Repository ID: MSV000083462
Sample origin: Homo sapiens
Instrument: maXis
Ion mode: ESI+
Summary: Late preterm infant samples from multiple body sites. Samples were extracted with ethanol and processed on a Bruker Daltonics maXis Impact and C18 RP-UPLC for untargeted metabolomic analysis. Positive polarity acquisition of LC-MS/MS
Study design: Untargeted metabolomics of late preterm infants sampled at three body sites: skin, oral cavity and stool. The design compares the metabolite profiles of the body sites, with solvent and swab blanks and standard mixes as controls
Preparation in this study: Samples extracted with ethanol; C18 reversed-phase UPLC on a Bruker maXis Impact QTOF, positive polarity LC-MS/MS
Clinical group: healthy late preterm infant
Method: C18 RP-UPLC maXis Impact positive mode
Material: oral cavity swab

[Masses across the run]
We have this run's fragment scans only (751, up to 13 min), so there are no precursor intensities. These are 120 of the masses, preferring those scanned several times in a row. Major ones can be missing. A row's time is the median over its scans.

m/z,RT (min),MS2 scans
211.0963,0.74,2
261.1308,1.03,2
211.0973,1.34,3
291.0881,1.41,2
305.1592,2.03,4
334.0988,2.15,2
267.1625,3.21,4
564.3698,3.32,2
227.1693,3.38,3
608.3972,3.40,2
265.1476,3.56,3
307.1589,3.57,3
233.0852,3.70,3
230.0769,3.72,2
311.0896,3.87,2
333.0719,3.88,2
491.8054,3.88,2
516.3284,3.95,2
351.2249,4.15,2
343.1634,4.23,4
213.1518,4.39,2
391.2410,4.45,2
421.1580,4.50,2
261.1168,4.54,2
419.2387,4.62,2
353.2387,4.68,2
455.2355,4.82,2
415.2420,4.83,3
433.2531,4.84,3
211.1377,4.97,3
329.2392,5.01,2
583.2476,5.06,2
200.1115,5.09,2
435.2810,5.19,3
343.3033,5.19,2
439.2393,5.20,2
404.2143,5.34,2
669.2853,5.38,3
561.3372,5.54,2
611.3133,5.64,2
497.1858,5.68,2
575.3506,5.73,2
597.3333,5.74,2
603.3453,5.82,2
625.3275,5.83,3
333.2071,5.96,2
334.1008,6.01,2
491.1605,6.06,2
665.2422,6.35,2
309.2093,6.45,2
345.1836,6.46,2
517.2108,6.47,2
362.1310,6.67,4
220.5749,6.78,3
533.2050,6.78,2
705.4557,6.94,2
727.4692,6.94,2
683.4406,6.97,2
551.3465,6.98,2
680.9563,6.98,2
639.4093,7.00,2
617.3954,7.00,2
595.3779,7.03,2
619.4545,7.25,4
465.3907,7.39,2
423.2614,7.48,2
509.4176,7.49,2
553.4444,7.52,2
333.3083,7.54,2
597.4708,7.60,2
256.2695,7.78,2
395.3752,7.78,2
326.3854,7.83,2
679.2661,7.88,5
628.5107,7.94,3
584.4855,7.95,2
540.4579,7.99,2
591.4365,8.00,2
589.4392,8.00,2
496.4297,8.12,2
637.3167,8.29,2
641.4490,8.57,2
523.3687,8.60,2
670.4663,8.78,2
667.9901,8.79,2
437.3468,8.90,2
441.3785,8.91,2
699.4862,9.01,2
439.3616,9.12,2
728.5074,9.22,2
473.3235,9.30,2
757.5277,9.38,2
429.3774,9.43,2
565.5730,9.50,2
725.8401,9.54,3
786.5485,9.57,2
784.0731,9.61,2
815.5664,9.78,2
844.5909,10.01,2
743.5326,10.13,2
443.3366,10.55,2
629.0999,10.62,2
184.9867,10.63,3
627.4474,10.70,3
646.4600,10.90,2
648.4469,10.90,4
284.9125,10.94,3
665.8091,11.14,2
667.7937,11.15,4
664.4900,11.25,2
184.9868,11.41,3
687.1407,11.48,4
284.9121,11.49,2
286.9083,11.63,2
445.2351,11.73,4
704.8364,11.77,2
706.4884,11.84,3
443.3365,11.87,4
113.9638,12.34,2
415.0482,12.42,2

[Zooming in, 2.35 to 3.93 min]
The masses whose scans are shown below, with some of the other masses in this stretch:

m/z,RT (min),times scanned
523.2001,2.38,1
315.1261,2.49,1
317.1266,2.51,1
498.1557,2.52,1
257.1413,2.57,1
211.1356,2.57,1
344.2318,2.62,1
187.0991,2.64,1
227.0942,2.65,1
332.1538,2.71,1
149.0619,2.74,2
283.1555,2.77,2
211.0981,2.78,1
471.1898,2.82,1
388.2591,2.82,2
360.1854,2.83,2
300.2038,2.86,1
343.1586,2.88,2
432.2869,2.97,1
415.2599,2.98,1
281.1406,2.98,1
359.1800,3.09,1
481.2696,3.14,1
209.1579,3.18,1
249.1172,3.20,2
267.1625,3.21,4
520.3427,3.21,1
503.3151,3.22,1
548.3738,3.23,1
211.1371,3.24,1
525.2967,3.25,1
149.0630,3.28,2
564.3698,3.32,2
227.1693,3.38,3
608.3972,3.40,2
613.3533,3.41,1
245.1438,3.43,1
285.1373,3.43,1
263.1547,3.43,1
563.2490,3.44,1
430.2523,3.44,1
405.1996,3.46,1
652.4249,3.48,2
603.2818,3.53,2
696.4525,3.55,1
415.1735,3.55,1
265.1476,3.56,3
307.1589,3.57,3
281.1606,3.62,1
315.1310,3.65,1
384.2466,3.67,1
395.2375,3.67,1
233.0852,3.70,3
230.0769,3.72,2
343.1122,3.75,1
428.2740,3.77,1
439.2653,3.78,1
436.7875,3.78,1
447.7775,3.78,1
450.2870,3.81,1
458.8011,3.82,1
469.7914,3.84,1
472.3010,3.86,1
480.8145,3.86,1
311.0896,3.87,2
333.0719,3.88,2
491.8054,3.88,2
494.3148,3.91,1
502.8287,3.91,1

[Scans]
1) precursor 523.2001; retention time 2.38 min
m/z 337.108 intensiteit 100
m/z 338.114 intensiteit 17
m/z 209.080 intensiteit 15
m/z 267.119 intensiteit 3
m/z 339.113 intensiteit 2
Best ion formula, uncertain: C21H32N4NaO10+. This ion alone may not settle the call.

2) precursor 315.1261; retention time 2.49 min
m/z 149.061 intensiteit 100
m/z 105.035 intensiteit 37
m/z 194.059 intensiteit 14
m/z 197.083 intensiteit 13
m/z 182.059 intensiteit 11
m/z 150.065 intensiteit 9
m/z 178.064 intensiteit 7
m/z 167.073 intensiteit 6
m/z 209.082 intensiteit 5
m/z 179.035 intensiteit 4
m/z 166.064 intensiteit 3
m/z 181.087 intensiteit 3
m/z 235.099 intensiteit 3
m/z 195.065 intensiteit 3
Likely Diethylene glycol dibenzoate, O=C(OCCOCCOC(=O)c1ccccc1)c1ccccc1 (C18H18O5, [M+H]+). Class: Benzene and substituted derivatives.
Structure candidates for C18H18O5 [M+H]+, most likely first:
  Diethylene glycol dibenzoate, O=C(OCCOCCOC(=O)c1ccccc1)c1ccccc1 (0.86)
  not listed (0.14)
Annotated peaks:
  105.035 = C7H5O+ benzoyl
  149.061 = C9H9O2+
  167.073 = C9H11O3+
  197.083 = C10H13O4+
  209.082 = C11H13O4+

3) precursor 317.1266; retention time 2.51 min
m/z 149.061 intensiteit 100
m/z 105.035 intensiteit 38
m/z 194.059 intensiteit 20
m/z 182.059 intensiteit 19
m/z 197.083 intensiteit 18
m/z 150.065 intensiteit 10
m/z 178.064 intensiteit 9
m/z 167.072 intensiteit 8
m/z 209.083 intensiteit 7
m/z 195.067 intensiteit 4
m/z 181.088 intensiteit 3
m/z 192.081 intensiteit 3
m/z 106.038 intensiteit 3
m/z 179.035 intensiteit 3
Likely Diethylene glycol dibenzoate, O=C(OCCOCCOC(=O)c1ccccc1)c1ccccc1 (C18H18O5, [M+H]+). What was isolated is the M+2 isotope of that ion.

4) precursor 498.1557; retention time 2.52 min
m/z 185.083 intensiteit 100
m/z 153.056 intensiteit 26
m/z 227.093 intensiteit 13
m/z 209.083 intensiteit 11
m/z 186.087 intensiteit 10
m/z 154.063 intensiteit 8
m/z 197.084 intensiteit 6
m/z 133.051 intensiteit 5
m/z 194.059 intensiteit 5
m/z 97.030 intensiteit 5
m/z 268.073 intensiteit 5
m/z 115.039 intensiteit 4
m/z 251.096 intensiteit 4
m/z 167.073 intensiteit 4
Best ion formula, uncertain: C19H29N3NaO9S+. This ion alone may not settle the call.
Annotated peaks:
  97.030 = C5H5O2+
  115.039 = C5H7O3+
  133.051 = C5H9O4+
  153.056 = C8H9O3+
  167.073 = C6H15O3S+
  185.083 = C9H13O4+
  197.084 = C7H17O4S+
  251.096 = C10H19O5S+

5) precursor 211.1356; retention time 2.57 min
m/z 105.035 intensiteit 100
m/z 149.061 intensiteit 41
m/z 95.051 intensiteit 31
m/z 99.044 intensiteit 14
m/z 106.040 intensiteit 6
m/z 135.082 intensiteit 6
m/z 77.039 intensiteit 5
C12H19O3+; most likely C12H18O3 as [M+H]+. No structure assigned. A better scan would help confirm this.
Structure candidates for C12H18O3 [M+H]+, most likely first:
  2,2-diethoxyethoxybenzene, CCOC(COc1ccccc1)OCC (0.13)
  not listed (0.87)
Annotated peaks:
  77.039 = C6H5+
  95.051 = C6H7O+
  99.044 = C5H7O2+
  105.035 = C7H5O+
  135.082 = C9H11O+ (C3H8O2 lost)
  149.061 = C9H9O2+

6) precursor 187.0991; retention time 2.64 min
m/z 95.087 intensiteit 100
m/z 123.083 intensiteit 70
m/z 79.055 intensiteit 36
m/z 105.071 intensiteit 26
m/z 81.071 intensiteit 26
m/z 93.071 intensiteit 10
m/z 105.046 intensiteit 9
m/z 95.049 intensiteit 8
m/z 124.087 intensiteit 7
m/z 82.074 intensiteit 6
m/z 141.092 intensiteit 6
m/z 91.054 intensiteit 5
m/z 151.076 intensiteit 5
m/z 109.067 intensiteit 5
C9H15O4+; most likely C9H14O4 as [M+H]+. No structure assigned. A better scan would help confirm this.
Annotated peaks:
  79.055 = C6H7+
  81.071 = C6H9+
  91.054 = C7H7+
  93.071 = C7H9+ (C2H6O4 lost)
  95.049 = C6H7O+ (C3H8O3 lost)
  95.087 = C7H11+ (C2H4O4 lost)
  105.071 = C8H9+
  109.067 = C7H9O+ (C2H6O3 lost)
  141.092 = C8H13O2+ (CH2O2 lost)
  151.076 = C9H11O2+ (2 H2O lost)

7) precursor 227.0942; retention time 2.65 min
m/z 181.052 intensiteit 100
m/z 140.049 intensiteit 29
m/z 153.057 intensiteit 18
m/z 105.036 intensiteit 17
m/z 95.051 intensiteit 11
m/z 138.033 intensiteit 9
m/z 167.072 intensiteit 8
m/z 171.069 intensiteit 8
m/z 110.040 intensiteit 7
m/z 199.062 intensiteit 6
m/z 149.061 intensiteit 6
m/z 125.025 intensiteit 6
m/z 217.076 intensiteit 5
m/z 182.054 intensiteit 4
Composition C11H15O5+; not identified further. A better scan would help confirm this. Some main peaks are unassigned, so the spectrum may be mixed.

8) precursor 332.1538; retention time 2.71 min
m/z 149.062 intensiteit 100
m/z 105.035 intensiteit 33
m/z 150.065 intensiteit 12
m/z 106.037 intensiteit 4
Composition C18H22NO5+; not identified further. A better scan would help confirm this. Some main peaks are unassigned, so the spectrum may be mixed.

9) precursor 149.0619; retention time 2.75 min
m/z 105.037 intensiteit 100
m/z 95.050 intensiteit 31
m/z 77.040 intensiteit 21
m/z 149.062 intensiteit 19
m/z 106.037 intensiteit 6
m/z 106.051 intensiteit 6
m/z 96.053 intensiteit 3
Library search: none. Ranked ion formulas (unconfirmed): C6H13O2S+ 0.40.

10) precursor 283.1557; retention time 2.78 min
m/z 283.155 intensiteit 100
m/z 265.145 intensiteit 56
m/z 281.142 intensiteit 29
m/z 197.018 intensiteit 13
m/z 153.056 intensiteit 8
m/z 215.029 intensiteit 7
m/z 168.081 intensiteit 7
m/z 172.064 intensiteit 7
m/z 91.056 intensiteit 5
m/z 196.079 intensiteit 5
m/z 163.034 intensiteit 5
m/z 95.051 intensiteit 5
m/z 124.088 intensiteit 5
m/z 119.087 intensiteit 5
Best ion formula, uncertain: C15H23O5+. A better scan would help confirm this.
Annotated peaks:
  91.056 = C7H7+
  95.051 = C6H7O+
  119.087 = C9H11+
  153.056 = C8H9O3+
  265.145 = C15H21O4+ (H2O lost)
  283.155 = precursor

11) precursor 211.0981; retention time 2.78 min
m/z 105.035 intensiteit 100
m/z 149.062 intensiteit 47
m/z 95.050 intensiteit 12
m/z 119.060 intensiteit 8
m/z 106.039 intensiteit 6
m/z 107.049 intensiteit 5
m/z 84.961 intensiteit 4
Likely 2-(2-Hydroxyethoxy)ethyl benzoate, O=C(OCCOCCO)c1ccccc1 (C11H14O4, [M+H]+). Class: Benzene and substituted derivatives.
Structure candidates for C11H14O4 [M+H]+, most likely first:
  2-(2-Hydroxyethoxy)ethyl benzoate, O=C(OCCOCCO)c1ccccc1 (0.74)
  not listed (0.26)
Annotated peaks:
  95.050 = C6H7O+
  105.035 = C7H5O+ benzoyl
  107.049 = C7H7O+
  149.062 = C9H9O2+ (C2H6O2 lost)

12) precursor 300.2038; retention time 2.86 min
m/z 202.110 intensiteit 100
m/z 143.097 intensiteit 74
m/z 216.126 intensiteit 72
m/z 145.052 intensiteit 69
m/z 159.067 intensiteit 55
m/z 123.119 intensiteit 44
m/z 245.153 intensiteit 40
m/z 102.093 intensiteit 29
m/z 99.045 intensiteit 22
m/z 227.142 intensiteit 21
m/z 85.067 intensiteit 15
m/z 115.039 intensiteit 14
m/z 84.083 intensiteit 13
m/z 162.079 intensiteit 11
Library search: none. No formula scored well. By mass alone: 123.119 C9H15+, 85.067 C5H9O+, 84.083 C5H10N+.

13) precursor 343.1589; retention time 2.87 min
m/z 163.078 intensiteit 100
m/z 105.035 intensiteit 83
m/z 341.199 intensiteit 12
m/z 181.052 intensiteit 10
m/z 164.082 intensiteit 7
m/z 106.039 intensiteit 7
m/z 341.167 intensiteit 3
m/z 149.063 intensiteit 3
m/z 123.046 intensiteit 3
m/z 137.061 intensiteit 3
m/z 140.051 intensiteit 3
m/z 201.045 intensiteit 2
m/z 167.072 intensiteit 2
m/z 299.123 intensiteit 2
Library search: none. Ranked ion formulas (unconfirmed): C18H23N4OS+ 0.22.

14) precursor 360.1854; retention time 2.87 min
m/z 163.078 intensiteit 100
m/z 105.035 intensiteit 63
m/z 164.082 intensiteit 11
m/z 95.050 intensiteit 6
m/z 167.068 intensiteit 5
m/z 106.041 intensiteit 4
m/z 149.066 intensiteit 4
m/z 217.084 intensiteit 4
Composition C20H26NO5+; not identified further. Some main peaks are unassigned, so the spectrum may be mixed.

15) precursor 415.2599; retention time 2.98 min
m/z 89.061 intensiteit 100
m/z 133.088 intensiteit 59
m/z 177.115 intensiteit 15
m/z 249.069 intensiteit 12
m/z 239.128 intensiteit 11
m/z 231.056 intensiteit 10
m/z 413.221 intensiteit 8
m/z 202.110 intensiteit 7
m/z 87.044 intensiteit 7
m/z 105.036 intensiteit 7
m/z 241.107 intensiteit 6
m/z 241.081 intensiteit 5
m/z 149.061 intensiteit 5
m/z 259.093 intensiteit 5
Likely Nonaethylene glycol, OCCOCCOCCOCCOCCOCCOCCOCCOCCO (C18H38O10, [M+H]+). Class: Organooxygen compounds.
Structure candidates for C18H38O10 [M+H]+, most likely first:
  Nonaethylene glycol, OCCOCCOCCOCCOCCOCCOCCOCCOCCO (0.76)
  not listed (0.24)
Annotated peaks:
  87.044 = C4H7O2+
  89.061 = C4H9O2+
  133.088 = C6H13O3+
  149.061 = C9H9O2+

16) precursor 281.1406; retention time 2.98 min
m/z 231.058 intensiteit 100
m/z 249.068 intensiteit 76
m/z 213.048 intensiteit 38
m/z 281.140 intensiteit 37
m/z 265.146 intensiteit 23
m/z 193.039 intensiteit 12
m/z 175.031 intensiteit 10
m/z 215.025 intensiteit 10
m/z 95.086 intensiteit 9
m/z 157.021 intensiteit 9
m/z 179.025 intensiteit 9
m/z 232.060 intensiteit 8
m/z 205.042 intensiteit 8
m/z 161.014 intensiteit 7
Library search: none. No formula scored well. By mass alone: 95.086 C7H11+.

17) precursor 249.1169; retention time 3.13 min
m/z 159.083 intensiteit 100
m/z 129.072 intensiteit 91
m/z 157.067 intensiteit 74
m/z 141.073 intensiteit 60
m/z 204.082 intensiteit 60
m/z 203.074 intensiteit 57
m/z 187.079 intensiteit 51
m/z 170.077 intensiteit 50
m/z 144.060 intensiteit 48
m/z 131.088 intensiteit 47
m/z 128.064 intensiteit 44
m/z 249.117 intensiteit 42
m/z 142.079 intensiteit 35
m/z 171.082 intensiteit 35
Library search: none. Ranked ion formulas (unconfirmed): C11H21O4S+ 0.69. Top candidate: [M+H]+ of C11H20O4S. If C11H21O4S+: assigned ions: 203.074 C9H15O3S+, 187.079 C9H15O2S+, 171.082 C9H15OS+, 159.083 C8H15OS+, 157.067 C8H13OS+, 141.073 C8H13S+, 131.088 C7H15S+. Neutral losses: C2H6O to 203.074.

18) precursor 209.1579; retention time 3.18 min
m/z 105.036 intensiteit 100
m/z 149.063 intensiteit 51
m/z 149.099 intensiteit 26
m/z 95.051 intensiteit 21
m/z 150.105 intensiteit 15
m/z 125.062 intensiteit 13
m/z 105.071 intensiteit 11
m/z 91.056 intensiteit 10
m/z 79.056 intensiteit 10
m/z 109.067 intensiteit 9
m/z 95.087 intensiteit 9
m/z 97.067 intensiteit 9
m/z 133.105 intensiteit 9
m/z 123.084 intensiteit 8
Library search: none. No formula scored well. By mass alone: 125.062 C7H9O2+, 109.067 C7H9O+, 97.067 C6H9O+, 95.087 C7H11+.

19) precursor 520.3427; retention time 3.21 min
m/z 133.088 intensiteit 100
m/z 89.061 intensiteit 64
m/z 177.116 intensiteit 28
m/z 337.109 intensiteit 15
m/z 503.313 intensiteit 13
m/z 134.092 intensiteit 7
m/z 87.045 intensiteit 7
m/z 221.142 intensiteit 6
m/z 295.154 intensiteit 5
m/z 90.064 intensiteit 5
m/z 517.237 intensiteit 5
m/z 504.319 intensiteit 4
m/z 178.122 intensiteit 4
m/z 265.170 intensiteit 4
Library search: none. No formula scored well. Neutral losses: NH3 to 503.313. By mass alone: 89.061 C4H9O2+, 87.045 C4H7O2+.

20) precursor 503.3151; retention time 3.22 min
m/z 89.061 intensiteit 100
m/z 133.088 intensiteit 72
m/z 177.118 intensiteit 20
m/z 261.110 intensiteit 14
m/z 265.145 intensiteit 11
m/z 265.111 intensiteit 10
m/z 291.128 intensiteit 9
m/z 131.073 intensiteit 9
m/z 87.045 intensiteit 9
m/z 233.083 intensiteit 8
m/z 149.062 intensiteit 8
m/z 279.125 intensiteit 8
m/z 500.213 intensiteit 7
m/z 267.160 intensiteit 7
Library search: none. Ranked ion formulas (unconfirmed): C25H47N2O6S+ 0.08. By mass alone: 89.061 C4H9O2+, 87.045 C4H7O2+.

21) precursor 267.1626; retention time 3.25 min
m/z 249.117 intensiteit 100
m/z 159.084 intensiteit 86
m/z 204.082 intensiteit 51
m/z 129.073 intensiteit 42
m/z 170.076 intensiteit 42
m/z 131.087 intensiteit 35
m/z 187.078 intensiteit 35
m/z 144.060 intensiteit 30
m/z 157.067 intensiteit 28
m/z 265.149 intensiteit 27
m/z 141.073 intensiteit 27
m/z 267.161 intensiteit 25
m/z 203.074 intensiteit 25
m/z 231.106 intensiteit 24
Best ion formula, uncertain: C15H23O4+. A better scan would help confirm this. Some main peaks are unassigned, so the spectrum may be mixed.

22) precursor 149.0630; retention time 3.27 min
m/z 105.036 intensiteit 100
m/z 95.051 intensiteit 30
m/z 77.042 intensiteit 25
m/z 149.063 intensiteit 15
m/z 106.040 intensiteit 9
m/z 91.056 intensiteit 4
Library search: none. Ranked ion formulas (unconfirmed): C6H13O2S+ 0.59. If C6H13O2S+: assigned ions: 105.036 C4H9OS+, 95.051 C6H7O+, 77.042 C3H9S+.

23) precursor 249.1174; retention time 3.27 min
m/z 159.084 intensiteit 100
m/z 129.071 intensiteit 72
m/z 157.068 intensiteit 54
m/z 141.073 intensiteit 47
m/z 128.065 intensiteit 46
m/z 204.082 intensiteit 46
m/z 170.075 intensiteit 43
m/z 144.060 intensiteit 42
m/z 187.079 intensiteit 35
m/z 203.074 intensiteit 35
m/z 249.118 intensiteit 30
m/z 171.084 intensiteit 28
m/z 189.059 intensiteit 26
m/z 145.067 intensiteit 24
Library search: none. Ranked ion formulas (unconfirmed): C11H21O4S+ 0.56; C12H17N4S+ 0.15. Top candidate: [M+H]+ of C11H20O4S. If C11H21O4S+: assigned product ions: 203.074 C9H15O3S+, 189.059 C8H13O3S+, 187.079 C9H15O2S+, 171.084 C9H15OS+, 159.084 C8H15OS+, 157.068 C8H13OS+, 145.067 C7H13OS+, 141.073 C8H13S+, 129.071 C10H9+. Neutral losses: C2H6O to 203.074.

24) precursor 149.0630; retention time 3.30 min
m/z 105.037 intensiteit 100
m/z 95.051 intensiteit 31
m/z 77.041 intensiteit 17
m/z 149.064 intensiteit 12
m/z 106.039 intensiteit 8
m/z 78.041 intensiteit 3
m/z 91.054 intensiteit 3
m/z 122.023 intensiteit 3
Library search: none. Ranked ion formulas (unconfirmed): C6H13O2S+ 0.62. Top candidate: [M+H]+ of C6H12O2S. If C6H13O2S+: peaks explained: 105.037 C4H9OS+, 95.051 C6H7O+, 77.041 C3H9S+.

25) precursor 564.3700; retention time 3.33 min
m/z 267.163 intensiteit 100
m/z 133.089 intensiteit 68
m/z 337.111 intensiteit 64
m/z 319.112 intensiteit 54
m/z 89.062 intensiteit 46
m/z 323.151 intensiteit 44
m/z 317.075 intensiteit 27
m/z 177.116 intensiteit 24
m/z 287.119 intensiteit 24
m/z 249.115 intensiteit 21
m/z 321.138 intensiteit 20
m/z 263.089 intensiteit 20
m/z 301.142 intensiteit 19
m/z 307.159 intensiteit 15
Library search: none. Ranked ion formulas (unconfirmed): C27H54N3O7S+ 0.11. By mass alone: 89.062 C4H9O2+.

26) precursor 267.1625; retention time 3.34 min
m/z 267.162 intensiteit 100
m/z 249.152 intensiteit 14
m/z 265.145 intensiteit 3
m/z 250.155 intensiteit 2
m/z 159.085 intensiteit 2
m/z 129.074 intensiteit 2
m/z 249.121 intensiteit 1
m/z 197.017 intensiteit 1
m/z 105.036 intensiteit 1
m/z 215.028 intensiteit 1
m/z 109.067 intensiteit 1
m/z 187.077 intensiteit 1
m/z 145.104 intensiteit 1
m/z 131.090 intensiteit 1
Best ion formula, uncertain: C15H23O4+. A better scan would help confirm this.

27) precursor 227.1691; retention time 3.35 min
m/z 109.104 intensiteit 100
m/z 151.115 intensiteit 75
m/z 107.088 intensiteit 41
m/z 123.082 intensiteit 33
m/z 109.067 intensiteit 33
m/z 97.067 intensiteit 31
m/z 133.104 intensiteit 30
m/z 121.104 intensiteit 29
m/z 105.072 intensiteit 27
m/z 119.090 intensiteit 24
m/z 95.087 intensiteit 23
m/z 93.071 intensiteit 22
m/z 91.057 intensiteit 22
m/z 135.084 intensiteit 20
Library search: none. No formula scored well.

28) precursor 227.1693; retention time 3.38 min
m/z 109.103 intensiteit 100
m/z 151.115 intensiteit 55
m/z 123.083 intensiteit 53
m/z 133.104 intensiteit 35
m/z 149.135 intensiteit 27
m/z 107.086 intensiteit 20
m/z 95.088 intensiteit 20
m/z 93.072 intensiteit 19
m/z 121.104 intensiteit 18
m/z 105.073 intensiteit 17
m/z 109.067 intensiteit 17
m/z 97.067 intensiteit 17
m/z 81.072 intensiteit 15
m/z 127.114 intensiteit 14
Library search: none. No formula scored well.

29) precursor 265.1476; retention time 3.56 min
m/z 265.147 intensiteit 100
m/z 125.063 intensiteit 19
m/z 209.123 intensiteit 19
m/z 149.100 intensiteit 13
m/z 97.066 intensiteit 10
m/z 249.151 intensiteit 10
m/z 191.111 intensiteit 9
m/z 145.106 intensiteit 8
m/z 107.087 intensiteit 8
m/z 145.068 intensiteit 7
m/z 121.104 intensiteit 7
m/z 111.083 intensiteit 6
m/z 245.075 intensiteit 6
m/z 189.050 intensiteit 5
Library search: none. No formula scored well. By mass alone: 107.087 C8H11+.

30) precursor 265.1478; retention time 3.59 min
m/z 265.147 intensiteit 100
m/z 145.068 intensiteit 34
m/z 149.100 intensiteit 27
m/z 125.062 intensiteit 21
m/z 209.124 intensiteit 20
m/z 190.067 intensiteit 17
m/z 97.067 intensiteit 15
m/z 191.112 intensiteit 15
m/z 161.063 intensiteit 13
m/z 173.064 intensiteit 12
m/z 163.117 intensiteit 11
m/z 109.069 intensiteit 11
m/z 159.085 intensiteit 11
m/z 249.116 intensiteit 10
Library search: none. No formula scored well.

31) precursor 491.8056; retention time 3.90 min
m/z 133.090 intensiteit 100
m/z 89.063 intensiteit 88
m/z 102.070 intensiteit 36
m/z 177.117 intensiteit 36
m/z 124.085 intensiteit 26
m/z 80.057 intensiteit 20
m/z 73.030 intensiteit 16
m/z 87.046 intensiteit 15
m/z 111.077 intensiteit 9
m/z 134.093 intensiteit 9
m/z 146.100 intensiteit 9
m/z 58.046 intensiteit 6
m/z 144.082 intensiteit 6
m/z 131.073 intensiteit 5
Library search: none. No formula scored well. By mass alone: 87.046 C4H7O2+, 73.030 C3H5O2+.

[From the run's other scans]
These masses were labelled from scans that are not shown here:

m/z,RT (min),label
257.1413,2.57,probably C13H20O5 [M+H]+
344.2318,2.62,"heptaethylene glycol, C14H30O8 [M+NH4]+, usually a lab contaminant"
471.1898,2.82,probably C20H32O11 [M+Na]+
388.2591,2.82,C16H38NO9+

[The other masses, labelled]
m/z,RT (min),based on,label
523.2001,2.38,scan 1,tentatively C21H32N4NaO10+
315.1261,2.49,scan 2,"likely Diethylene glycol dibenzoate, C18H18O5 [M+H]+, usually a lab contaminant"
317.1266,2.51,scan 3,perhaps an isotope peak of C18H19O5+
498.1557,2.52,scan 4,tentatively C19H29N3NaO9S+
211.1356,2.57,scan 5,probably C12H18O3 [M+H]+
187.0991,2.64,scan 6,probably C9H14O4 [M+H]+
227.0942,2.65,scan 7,probably C11H15O5+ (the spectrum may be mixed)
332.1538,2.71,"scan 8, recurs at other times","probably C18H22NO5+ (the spectrum may be mixed) (perhaps background, or a peak's tail)"
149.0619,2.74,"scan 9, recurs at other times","unlabelled (perhaps background, or a peak's tail)"
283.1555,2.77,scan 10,tentatively C15H23O5+
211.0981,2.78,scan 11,"likely 2-(2-Hydroxyethoxy)ethyl benzoate, C11H14O4 [M+H]+, usually a lab contaminant"
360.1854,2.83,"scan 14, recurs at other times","probably C20H26NO5+ (the spectrum may be mixed) (perhaps background, or a peak's tail)"
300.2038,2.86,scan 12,unlabelled
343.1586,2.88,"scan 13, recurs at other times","unlabelled (perhaps background, or a peak's tail)"
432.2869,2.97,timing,"probably [M+NH4]+ of the molecule that gives 415.2599 (likely Nonaethylene glycol), usually a lab contaminant"
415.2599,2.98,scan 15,"likely Nonaethylene glycol, C18H38O10 [M+H]+, usually a lab contaminant"
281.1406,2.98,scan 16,unlabelled
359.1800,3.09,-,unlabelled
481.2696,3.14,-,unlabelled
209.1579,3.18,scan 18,unlabelled
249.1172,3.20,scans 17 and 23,unlabelled
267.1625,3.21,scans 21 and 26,tentatively C15H23O4+ (the spectrum may be mixed)
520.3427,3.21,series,"likely an ethoxylated polymer, in a series with steps of C2H4O"
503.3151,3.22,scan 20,unlabelled
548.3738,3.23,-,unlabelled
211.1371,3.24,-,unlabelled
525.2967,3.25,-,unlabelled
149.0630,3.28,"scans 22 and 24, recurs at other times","unlabelled (perhaps background, or a peak's tail)"
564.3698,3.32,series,"likely an ethoxylated polymer, in a series with steps of C2H4O"
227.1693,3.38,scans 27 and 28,unlabelled
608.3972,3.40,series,"likely an ethoxylated polymer, in a series with steps of C2H4O"
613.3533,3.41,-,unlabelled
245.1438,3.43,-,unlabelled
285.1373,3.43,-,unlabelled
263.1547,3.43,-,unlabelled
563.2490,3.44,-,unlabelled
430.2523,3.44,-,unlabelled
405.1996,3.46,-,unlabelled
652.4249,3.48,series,"likely an ethoxylated polymer, in a series with steps of C2H4O"
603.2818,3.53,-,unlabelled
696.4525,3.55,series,"likely an ethoxylated polymer, in a series with steps of C2H4O"
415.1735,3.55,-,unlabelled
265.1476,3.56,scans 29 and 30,unlabelled
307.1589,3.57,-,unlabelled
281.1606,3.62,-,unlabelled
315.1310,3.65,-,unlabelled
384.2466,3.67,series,"likely an ethoxylated polymer, in a series with steps of C2H4O"
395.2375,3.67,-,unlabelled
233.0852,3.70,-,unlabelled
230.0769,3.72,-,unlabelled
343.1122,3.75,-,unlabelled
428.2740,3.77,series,"likely an ethoxylated polymer, in a series with steps of C2H4O"
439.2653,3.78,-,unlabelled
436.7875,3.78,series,"likely an ethoxylated polymer, in a series with steps of C2H4O"
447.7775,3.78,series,"likely an ethoxylated polymer, in a series with steps of C2H4O"
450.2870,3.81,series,"likely an ethoxylated polymer, in a series with steps of C2H4O"
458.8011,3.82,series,"likely an ethoxylated polymer, in a series with steps of C2H4O"
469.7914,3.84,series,"likely an ethoxylated polymer, in a series with steps of C2H4O"
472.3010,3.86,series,"likely an ethoxylated polymer, in a series with steps of C2H4O"
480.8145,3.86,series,"likely an ethoxylated polymer, in a series with steps of C2H4O"
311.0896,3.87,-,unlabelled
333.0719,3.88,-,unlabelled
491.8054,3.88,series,"likely an ethoxylated polymer, in a series with steps of C2H4O"
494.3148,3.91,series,"likely an ethoxylated polymer, in a series with steps of C2H4O"
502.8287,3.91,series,"likely an ethoxylated polymer, in a series with steps of C2H4O"

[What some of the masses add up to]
- At 2.98 min, 2 masses probably come from one molecule, likely Nonaethylene glycol (C18H38O10), usually a lab contaminant: 415.2599 [M+H]+ and 432.2869 [M+NH4]+.